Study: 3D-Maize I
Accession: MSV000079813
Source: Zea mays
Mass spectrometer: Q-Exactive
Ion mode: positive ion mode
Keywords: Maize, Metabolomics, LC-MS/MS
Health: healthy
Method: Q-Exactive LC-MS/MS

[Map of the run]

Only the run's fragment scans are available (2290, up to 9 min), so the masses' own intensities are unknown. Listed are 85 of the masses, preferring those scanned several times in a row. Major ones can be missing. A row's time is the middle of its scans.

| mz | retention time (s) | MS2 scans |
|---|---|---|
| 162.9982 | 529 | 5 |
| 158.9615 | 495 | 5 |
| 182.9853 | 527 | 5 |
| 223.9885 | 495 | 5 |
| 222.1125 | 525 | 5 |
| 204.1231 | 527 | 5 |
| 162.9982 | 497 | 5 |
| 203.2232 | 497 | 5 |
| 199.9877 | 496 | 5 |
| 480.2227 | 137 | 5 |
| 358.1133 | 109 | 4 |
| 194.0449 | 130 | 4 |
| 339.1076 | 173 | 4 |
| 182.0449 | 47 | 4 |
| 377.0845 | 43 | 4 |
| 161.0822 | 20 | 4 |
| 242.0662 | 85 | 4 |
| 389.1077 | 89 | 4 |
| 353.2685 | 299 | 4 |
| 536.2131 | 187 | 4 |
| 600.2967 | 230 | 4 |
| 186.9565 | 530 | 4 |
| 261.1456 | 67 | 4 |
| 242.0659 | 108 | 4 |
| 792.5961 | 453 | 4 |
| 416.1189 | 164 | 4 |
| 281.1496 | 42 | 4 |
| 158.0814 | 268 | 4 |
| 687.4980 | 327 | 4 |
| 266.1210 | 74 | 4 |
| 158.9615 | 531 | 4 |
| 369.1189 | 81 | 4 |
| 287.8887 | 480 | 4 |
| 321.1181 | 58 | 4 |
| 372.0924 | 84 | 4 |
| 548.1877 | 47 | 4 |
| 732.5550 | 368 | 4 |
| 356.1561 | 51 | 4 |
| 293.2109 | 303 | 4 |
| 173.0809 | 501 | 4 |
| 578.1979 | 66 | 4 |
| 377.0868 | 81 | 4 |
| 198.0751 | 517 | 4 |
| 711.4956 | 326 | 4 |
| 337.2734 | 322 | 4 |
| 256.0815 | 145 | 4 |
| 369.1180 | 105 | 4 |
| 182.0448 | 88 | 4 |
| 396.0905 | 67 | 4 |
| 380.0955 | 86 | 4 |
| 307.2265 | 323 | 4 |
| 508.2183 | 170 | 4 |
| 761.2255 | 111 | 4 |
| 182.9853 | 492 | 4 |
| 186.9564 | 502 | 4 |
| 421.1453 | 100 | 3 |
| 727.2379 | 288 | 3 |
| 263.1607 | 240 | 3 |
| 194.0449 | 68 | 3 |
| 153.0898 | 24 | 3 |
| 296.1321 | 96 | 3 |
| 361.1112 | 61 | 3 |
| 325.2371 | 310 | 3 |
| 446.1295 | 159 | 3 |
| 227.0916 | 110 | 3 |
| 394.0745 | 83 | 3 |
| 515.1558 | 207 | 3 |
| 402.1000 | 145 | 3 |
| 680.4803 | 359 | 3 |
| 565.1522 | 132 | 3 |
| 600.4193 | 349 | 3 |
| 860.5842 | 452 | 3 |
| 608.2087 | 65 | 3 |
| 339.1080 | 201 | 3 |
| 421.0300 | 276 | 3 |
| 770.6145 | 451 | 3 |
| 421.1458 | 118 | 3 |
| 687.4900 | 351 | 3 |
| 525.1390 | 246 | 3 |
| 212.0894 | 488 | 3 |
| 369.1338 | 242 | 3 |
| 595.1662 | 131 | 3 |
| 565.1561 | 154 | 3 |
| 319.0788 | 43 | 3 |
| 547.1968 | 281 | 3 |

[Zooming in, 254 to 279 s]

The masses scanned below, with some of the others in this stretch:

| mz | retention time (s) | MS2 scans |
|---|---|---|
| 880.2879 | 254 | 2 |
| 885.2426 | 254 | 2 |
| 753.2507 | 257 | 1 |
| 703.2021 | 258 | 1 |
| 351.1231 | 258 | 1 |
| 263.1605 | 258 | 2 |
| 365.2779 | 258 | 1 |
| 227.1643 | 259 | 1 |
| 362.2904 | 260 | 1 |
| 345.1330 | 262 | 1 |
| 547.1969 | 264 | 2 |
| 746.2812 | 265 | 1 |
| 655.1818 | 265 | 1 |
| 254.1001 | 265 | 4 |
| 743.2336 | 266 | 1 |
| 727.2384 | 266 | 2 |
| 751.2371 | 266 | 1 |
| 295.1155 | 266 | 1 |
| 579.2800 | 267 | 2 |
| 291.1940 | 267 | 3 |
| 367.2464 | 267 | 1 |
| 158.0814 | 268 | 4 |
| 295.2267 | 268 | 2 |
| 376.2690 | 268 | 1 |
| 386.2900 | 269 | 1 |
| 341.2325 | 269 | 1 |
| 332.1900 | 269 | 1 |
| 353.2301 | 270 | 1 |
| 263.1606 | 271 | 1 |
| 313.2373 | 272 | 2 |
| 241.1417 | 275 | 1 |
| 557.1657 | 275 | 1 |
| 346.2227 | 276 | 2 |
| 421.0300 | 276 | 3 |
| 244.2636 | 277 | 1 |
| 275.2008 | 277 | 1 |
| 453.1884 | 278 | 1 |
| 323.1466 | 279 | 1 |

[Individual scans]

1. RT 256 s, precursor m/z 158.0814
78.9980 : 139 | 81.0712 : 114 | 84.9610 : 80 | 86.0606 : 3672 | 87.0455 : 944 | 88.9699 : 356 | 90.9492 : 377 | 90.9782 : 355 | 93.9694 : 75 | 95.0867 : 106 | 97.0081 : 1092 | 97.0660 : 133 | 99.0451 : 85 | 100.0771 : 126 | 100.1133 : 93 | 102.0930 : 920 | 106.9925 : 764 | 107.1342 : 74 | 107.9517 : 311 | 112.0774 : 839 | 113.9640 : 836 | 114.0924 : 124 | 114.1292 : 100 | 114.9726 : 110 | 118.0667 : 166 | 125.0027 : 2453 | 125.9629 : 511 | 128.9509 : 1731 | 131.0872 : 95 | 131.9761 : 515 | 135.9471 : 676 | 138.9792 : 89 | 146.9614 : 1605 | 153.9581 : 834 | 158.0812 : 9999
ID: Best ion formula, uncertain: C7H12NO3+. Another ion of the same compound would help confirm this.

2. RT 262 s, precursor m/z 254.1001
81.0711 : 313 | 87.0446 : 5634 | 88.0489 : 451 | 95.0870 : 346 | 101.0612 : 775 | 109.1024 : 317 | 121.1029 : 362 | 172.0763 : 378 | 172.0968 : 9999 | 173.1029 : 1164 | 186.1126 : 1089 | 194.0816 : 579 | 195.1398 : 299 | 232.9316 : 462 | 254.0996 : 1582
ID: Likely formula C10H17NO5 ([M+Na]+, ion C10H17NNaO5+). Confidence 0.91. Likely class: Carboxylic acids and derivatives. Another ion of the same compound would help confirm this.
Peak formulas, by exact mass:
- 254.0996 = C10H17NNaO5+ precursor
- 194.0816 = C10H12NO3+
- 186.1126 = C9H16NO3+ loss of CHNaO2
- 172.0968 = C8H14NO3+ loss of C2H3NaO2
- 87.0446 = C4H7O2+ loss of C6H10NNaO3

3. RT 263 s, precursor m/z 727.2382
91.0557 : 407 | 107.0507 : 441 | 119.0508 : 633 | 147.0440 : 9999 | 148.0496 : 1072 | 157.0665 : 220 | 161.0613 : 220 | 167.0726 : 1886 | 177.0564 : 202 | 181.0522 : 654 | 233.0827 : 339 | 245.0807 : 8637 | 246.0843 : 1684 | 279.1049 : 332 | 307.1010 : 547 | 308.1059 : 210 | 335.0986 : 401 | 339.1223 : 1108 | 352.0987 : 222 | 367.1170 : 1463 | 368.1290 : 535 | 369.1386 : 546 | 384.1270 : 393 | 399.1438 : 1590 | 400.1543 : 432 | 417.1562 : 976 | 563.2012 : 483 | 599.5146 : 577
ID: Likely formula C40H38O13 ([M+H]+, ion C40H39O13+). Confidence 0.74.
Possible structures for C40H38O13 [M+H]+ (probability):
- 0.10 COc1cc(C2OC(c3cc(OC)c(O)c(OC)c3)C(COC(=O)C=Cc3ccc(O)cc3)C2COC(=O)C=Cc2ccc(O)cc2)cc(C=O)c1O
- 0.90 other
Peak formulas, by exact mass:
- 417.1562 = C22H25O8+
- 399.1438 = C22H23O7+
- 339.1223 = C20H19O5+
- 335.0986 = C13H19O10+
- 245.0807 = C14H13O4+
- 147.0440 = C9H7O2+

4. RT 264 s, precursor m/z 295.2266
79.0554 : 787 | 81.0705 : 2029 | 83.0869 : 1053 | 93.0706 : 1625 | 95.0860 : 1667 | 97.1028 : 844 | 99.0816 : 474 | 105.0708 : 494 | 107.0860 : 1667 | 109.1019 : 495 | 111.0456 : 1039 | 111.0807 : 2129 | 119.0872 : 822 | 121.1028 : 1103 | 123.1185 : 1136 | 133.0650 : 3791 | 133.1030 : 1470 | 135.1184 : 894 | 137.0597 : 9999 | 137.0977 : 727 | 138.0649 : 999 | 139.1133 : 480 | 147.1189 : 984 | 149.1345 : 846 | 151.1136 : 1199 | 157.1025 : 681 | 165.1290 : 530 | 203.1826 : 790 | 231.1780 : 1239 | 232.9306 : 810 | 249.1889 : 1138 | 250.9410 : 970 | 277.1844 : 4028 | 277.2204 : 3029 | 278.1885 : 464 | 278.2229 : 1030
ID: The ion is C18H31O3+. A better scan would help confirm this. Confidence 0.98.
Peak formulas, by exact mass:
- 157.1025 = C12H13+
- 137.0597 = C8H9O2+ loss of C10H22O
- 133.0650 = C9H9O+
- 111.0807 = C7H11O+ loss of C11H20O2
- 109.1019 = C8H13+ loss of C10H18O3
- 107.0860 = C8H11+ loss of C10H20O3
- 105.0708 = C8H9+ loss of C10H22O3
- 99.0816 = C6H11O+ loss of C12H20O2
- 95.0860 = C7H11+
- 93.0706 = C7H9+
- 81.0705 = C6H9+
- 79.0554 = C6H7+

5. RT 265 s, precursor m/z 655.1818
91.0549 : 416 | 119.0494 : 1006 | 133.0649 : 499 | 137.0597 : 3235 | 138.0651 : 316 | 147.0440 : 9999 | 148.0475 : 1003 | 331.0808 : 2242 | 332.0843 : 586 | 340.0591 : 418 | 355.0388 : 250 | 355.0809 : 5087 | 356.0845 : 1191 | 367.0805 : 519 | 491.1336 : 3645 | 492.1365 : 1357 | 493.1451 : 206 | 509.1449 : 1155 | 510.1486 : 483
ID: Likely formula C36H30O12 ([M+H]+, ion C36H31O12+). Confidence 0.72.
Peak formulas, by exact mass:
- 509.1449 = C27H25O10+ loss of C9H6O2
- 491.1336 = C27H23O9+ loss of C9H8O3
- 355.0809 = C19H15O7+
- 331.0808 = C17H15O7+
- 147.0440 = C9H7O2+
- 137.0597 = C8H9O2+
- 133.0649 = C9H9O+
- 119.0494 = C8H7O+
- 91.0549 = C7H7+

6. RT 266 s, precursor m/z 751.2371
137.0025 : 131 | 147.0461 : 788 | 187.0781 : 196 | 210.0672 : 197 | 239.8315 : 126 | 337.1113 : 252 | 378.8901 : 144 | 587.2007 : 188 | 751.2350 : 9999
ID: The ion is C40H40NaO13+. Another ion of the same compound would help confirm this.

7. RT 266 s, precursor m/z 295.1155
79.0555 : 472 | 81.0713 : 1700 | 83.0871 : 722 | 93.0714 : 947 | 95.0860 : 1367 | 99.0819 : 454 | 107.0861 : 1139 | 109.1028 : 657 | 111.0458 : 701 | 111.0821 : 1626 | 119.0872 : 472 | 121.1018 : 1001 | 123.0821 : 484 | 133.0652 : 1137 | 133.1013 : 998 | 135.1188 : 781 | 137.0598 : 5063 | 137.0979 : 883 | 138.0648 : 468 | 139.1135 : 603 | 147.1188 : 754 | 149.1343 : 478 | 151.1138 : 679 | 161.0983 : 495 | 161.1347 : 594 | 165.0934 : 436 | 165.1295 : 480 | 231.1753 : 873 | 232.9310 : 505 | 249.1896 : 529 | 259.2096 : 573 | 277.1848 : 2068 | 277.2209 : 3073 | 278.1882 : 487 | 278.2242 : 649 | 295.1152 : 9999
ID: Best ion formula, uncertain: C13H20NaO6+. Another ion of the same compound would help confirm this.

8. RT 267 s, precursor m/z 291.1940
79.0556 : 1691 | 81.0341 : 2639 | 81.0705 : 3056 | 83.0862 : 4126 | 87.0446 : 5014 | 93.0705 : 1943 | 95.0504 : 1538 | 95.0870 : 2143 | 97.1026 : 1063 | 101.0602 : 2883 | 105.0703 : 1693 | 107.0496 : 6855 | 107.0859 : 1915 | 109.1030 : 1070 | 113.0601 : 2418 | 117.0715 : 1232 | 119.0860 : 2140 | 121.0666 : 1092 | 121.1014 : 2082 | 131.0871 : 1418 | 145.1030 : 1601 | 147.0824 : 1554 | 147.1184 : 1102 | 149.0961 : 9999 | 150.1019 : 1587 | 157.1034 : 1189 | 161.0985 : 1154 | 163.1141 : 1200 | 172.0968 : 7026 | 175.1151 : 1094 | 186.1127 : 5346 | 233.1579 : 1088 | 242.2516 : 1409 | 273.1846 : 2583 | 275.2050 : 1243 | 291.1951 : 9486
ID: Best ion formula, uncertain: C18H27O3+. Confidence 0.76.
Peak formulas, by exact mass:
- 291.1951 = C18H27O3+ precursor
- 273.1846 = C18H25O2+ loss of H2O
- 149.0961 = C10H13O+ loss of C8H14O2
- 121.1014 = C9H13+ loss of C9H14O3
- 119.0860 = C9H11+ loss of C9H16O3
- 113.0601 = C6H9O2+ loss of C12H18O
- 107.0859 = C8H11+ loss of C10H16O3
- 107.0496 = C7H7O+ loss of C11H20O2
- 105.0703 = C8H9+ loss of C10H18O3
- 101.0602 = C5H9O2+ loss of C13H18O
- 93.0705 = C7H9+ loss of C11H18O3
- 87.0446 = C4H7O2+
- 83.0862 = C6H11+
- 81.0705 = C6H9+
- 81.0341 = C5H5O+

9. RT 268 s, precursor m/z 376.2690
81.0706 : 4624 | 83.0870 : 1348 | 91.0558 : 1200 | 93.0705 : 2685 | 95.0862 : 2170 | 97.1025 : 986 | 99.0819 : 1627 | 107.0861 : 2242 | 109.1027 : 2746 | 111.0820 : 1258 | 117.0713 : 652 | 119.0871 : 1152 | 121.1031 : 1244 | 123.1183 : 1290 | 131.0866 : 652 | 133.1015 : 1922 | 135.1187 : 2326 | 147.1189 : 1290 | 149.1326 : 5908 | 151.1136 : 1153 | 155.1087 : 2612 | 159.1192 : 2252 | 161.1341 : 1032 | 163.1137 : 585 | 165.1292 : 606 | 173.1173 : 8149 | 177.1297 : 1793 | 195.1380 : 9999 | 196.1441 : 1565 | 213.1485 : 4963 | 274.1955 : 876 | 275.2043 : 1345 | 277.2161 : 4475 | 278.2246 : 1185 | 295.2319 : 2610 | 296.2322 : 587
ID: Likely formula C19H34O6 ([M+NH4]+, ion C19H38NO6+). Confidence 0.94.
Peak formulas, by exact mass:
- 278.2246 = C18H30O2+•
- 277.2161 = C18H29O2+
- 213.1485 = C12H21O3+ loss of C7H17NO3
- 195.1380 = C12H19O2+
- 173.1173 = C9H17O3+
- 149.1326 = C11H17+
- 133.1015 = C10H13+
- 131.0866 = C10H11+
- 107.0861 = C8H11+
- 95.0862 = C7H11+
- 93.0705 = C7H9+
- 81.0706 = C6H9+

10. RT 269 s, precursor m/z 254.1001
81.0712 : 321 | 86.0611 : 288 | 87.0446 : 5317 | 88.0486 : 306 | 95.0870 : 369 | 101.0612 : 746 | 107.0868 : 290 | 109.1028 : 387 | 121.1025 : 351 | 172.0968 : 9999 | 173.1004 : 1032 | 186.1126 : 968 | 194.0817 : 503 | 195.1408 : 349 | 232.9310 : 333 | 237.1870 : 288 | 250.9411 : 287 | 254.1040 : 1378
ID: Likely formula C10H17NO5 ([M+Na]+, ion C10H17NNaO5+). Confidence 0.91. Likely class: Carboxylic acids and derivatives. Another ion of the same compound would help confirm this.
Peak formulas, by exact mass:
- 194.0817 = C10H12NO3+
- 186.1126 = C9H16NO3+ loss of CHNaO2
- 172.0968 = C8H14NO3+ loss of C2H3NaO2
- 87.0446 = C4H7O2+ loss of C6H10NNaO3

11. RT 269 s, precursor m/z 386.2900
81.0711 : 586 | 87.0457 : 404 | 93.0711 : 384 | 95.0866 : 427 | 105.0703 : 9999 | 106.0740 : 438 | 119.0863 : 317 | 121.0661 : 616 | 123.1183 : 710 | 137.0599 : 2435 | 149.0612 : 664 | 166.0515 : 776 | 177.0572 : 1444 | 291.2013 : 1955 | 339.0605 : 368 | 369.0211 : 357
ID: Tentatively Carboprost, CCCCCC(C)(O)C=CC1C(O)CC(O)C1CC=CCCCC(=O)O or a related isomer (C21H36O5, [M+NH4]+). Confidence 0.60.
Possible structures for C21H36O5 [M+NH4]+ (probability):
- 0.39 Carboprost, CCCCCC(C)(O)C=CC1C(O)CC(O)C1CC=CCCCC(=O)O
- 0.61 other
Peak formulas, by exact mass:
- 137.0599 = C8H9O2+
- 121.0661 = C8H9O+
- 105.0703 = C8H9+
- 95.0866 = C7H11+

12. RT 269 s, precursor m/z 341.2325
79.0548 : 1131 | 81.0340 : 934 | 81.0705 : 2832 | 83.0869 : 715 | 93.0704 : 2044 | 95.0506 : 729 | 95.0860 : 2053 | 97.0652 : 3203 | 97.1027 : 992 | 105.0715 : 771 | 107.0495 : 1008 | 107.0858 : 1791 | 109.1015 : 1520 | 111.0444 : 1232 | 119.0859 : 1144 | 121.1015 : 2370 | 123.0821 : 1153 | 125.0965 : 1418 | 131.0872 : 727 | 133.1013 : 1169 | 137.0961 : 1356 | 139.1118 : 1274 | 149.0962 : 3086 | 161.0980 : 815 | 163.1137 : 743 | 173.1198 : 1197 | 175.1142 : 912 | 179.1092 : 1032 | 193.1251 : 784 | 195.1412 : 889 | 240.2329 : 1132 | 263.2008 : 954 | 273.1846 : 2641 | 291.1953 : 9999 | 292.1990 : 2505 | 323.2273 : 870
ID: Likely formula C19H32O5 ([M+H]+, ion C19H33O5+). A better scan would help confirm this. Confidence 0.80.
Peak formulas, by exact mass:
- 291.1953 = C18H27O3+
- 273.1846 = C18H25O2+
- 263.2008 = C17H27O2+ loss of C2H6O3
- 149.0962 = C10H13O+ loss of C9H20O4
- 139.1118 = C9H15O+
- 137.0961 = C9H13O+
- 133.1013 = C10H13+
- 125.0965 = C8H13O+
- 121.1015 = C9H13+
- 119.0859 = C9H11+
- 111.0444 = C6H7O2+
- 109.1015 = C8H13+
- 107.0858 = C8H11+
- 107.0495 = C7H7O+
- 97.0652 = C6H9O+
- 95.0860 = C7H11+
- 93.0704 = C7H9+
- 81.0705 = C6H9+
- 81.0340 = C5H5O+
- 79.0548 = C6H7+

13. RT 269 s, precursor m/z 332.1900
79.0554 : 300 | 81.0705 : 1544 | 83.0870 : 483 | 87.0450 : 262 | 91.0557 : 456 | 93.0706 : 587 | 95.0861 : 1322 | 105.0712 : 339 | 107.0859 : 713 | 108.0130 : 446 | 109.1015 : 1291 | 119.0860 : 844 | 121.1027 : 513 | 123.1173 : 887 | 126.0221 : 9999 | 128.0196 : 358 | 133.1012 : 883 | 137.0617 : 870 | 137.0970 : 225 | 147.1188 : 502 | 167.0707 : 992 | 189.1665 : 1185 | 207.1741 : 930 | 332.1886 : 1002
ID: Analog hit: FA 18:2 amide of taurine | [M+H]+ | delta -56.0626 | -C4H8. That gives C16H29NO4S ([M+H]+). Most simply C4H8 fewer (shorter chain), position undetermined. The scaffold is a hypothesis.
Peak formulas, by exact mass:
- 332.1886 = C16H30NO4S+ precursor
- 207.1741 = C14H23O+ loss of C2H7NO3S
- 137.0970 = C9H13O+ loss of C7H17NO3S
- 133.1012 = C10H13+
- 126.0221 = C2H8NO3S+
- 123.1173 = C9H15+
- 119.0860 = C9H11+
- 109.1015 = C8H13+
- 107.0859 = C8H11+
- 105.0712 = C8H9+
- 95.0861 = C7H11+
- 93.0706 = C7H9+
- 81.0705 = C6H9+
- 79.0554 = C6H7+

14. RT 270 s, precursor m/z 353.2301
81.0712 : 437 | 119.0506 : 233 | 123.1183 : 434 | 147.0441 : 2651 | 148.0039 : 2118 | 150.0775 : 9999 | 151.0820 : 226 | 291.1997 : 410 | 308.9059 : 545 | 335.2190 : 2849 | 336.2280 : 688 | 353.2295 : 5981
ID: Best ion formula, uncertain: C18H34NaO5+. Another ion of the same compound would help confirm this. Some main peaks are unassigned, so the spectrum may be mixed.

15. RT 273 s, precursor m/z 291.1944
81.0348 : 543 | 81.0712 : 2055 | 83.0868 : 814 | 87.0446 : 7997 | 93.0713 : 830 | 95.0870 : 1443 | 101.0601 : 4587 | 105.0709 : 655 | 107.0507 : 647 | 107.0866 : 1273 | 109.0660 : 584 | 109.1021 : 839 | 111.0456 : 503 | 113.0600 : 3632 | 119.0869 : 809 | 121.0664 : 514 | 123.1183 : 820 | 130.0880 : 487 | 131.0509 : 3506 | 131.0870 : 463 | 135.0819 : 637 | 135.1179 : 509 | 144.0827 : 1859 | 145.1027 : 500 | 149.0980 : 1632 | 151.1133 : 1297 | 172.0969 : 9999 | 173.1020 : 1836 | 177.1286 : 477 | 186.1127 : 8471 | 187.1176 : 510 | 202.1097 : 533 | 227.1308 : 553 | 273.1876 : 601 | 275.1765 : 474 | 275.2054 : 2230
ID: Best ion formula, uncertain: C18H27O3+. Some main peaks are unassigned, so the spectrum may be mixed.

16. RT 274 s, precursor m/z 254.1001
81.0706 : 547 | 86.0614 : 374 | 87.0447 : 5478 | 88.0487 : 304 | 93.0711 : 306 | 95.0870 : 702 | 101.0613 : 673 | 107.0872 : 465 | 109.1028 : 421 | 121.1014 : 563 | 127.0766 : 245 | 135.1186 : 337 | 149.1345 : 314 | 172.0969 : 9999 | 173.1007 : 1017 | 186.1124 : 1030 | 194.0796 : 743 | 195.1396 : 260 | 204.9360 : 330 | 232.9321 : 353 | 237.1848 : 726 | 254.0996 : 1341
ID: Likely formula C10H17NO5 ([M+Na]+, ion C10H17NNaO5+). Confidence 0.91. Likely class: Carboxylic acids and derivatives. Another ion of the same compound would help confirm this.
Peak formulas, by exact mass:
- 254.0996 = C10H17NNaO5+ precursor
- 194.0796 = C8H13NNaO3+ loss of C2H4O2
- 186.1124 = C9H16NO3+ loss of CHNaO2
- 172.0969 = C8H14NO3+ loss of C2H3NaO2
- 121.1014 = C9H13+ loss of CH4NNaO5
- 87.0447 = C4H7O2+ loss of C6H10NNaO3
- 81.0706 = C6H9+ loss of C4H8NNaO5

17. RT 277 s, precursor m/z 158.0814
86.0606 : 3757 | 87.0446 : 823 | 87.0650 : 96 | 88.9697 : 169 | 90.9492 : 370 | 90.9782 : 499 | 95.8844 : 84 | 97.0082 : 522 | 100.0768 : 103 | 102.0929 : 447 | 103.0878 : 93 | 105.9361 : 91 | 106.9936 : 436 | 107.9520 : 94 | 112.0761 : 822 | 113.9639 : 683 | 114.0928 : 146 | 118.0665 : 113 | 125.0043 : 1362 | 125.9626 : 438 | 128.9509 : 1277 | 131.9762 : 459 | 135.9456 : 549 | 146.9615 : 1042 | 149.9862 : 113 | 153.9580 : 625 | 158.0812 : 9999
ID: Likely inorganic or metal-containing ion. A better scan would help confirm this. Confidence 0.78.

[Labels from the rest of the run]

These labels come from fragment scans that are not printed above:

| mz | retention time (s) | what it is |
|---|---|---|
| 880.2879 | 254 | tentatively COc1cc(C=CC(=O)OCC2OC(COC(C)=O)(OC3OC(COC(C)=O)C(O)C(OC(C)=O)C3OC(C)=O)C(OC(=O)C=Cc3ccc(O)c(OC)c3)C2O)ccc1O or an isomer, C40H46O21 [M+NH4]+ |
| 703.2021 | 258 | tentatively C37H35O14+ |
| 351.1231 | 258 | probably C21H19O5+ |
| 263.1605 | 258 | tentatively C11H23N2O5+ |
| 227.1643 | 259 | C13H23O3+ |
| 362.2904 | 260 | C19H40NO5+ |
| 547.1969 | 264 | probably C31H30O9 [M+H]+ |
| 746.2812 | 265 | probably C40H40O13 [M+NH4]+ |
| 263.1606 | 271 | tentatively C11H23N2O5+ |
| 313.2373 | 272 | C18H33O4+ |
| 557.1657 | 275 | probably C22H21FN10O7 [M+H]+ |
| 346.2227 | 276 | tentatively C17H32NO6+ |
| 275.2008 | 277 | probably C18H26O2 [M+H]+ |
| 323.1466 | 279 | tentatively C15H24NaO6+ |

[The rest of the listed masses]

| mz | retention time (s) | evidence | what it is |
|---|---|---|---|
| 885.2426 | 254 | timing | probably [M+Na]+ of the molecule that gives 880.2879 (C40H46O21) |
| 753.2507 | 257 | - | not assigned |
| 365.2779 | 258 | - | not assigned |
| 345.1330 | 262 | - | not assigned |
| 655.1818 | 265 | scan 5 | probably C36H30O12 [M+H]+ |
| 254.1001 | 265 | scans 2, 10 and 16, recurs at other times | probably C10H17NO5 [M+Na]+ (perhaps background, or a peak's tail) |
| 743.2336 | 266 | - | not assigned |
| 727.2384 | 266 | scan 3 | probably C40H38O13 [M+H]+ |
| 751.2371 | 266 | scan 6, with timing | probably [M+Na]+ of the molecule that gives 746.2812 (C40H40O13) |
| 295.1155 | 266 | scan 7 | tentatively C13H20NaO6+ |
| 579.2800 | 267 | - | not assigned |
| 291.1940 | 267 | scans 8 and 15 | tentatively C18H27O3+ |
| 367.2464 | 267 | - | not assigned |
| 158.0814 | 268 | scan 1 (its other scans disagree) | tentatively C7H12NO3+ |
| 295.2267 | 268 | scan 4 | probably C18H31O3+ |
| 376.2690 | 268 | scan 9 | probably C19H34O6 [M+NH4]+ |
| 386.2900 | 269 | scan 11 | tentatively Carboprost or an isomer, C21H36O5 [M+NH4]+ |
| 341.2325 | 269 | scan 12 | probably C19H32O5 [M+H]+ |
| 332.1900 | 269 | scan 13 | probably C16H29NO4S [M+H]+ |
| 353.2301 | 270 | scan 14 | tentatively C18H34NaO5+ (the spectrum may be mixed) |
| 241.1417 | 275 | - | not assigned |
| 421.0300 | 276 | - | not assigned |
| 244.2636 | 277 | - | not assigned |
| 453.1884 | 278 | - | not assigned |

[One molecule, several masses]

- At 254 s, 2 masses probably come from one molecule, tentatively COc1cc(C=CC(=O)OCC2OC(COC(C)=O)(OC3OC(COC(C)=O)C(O)C(OC(C)=O)C3OC(C)=O)C(OC(=O)C=Cc3ccc(O)c(OC)c3)C2O)ccc1O or an isomer (C40H46O21): 880.2879 [M+NH4]+ and 885.2426 [M+Na]+.
- At 265 s, 2 masses probably come from one molecule, C40H40O13: 746.2812 [M+NH4]+ and 751.2371 [M+Na]+.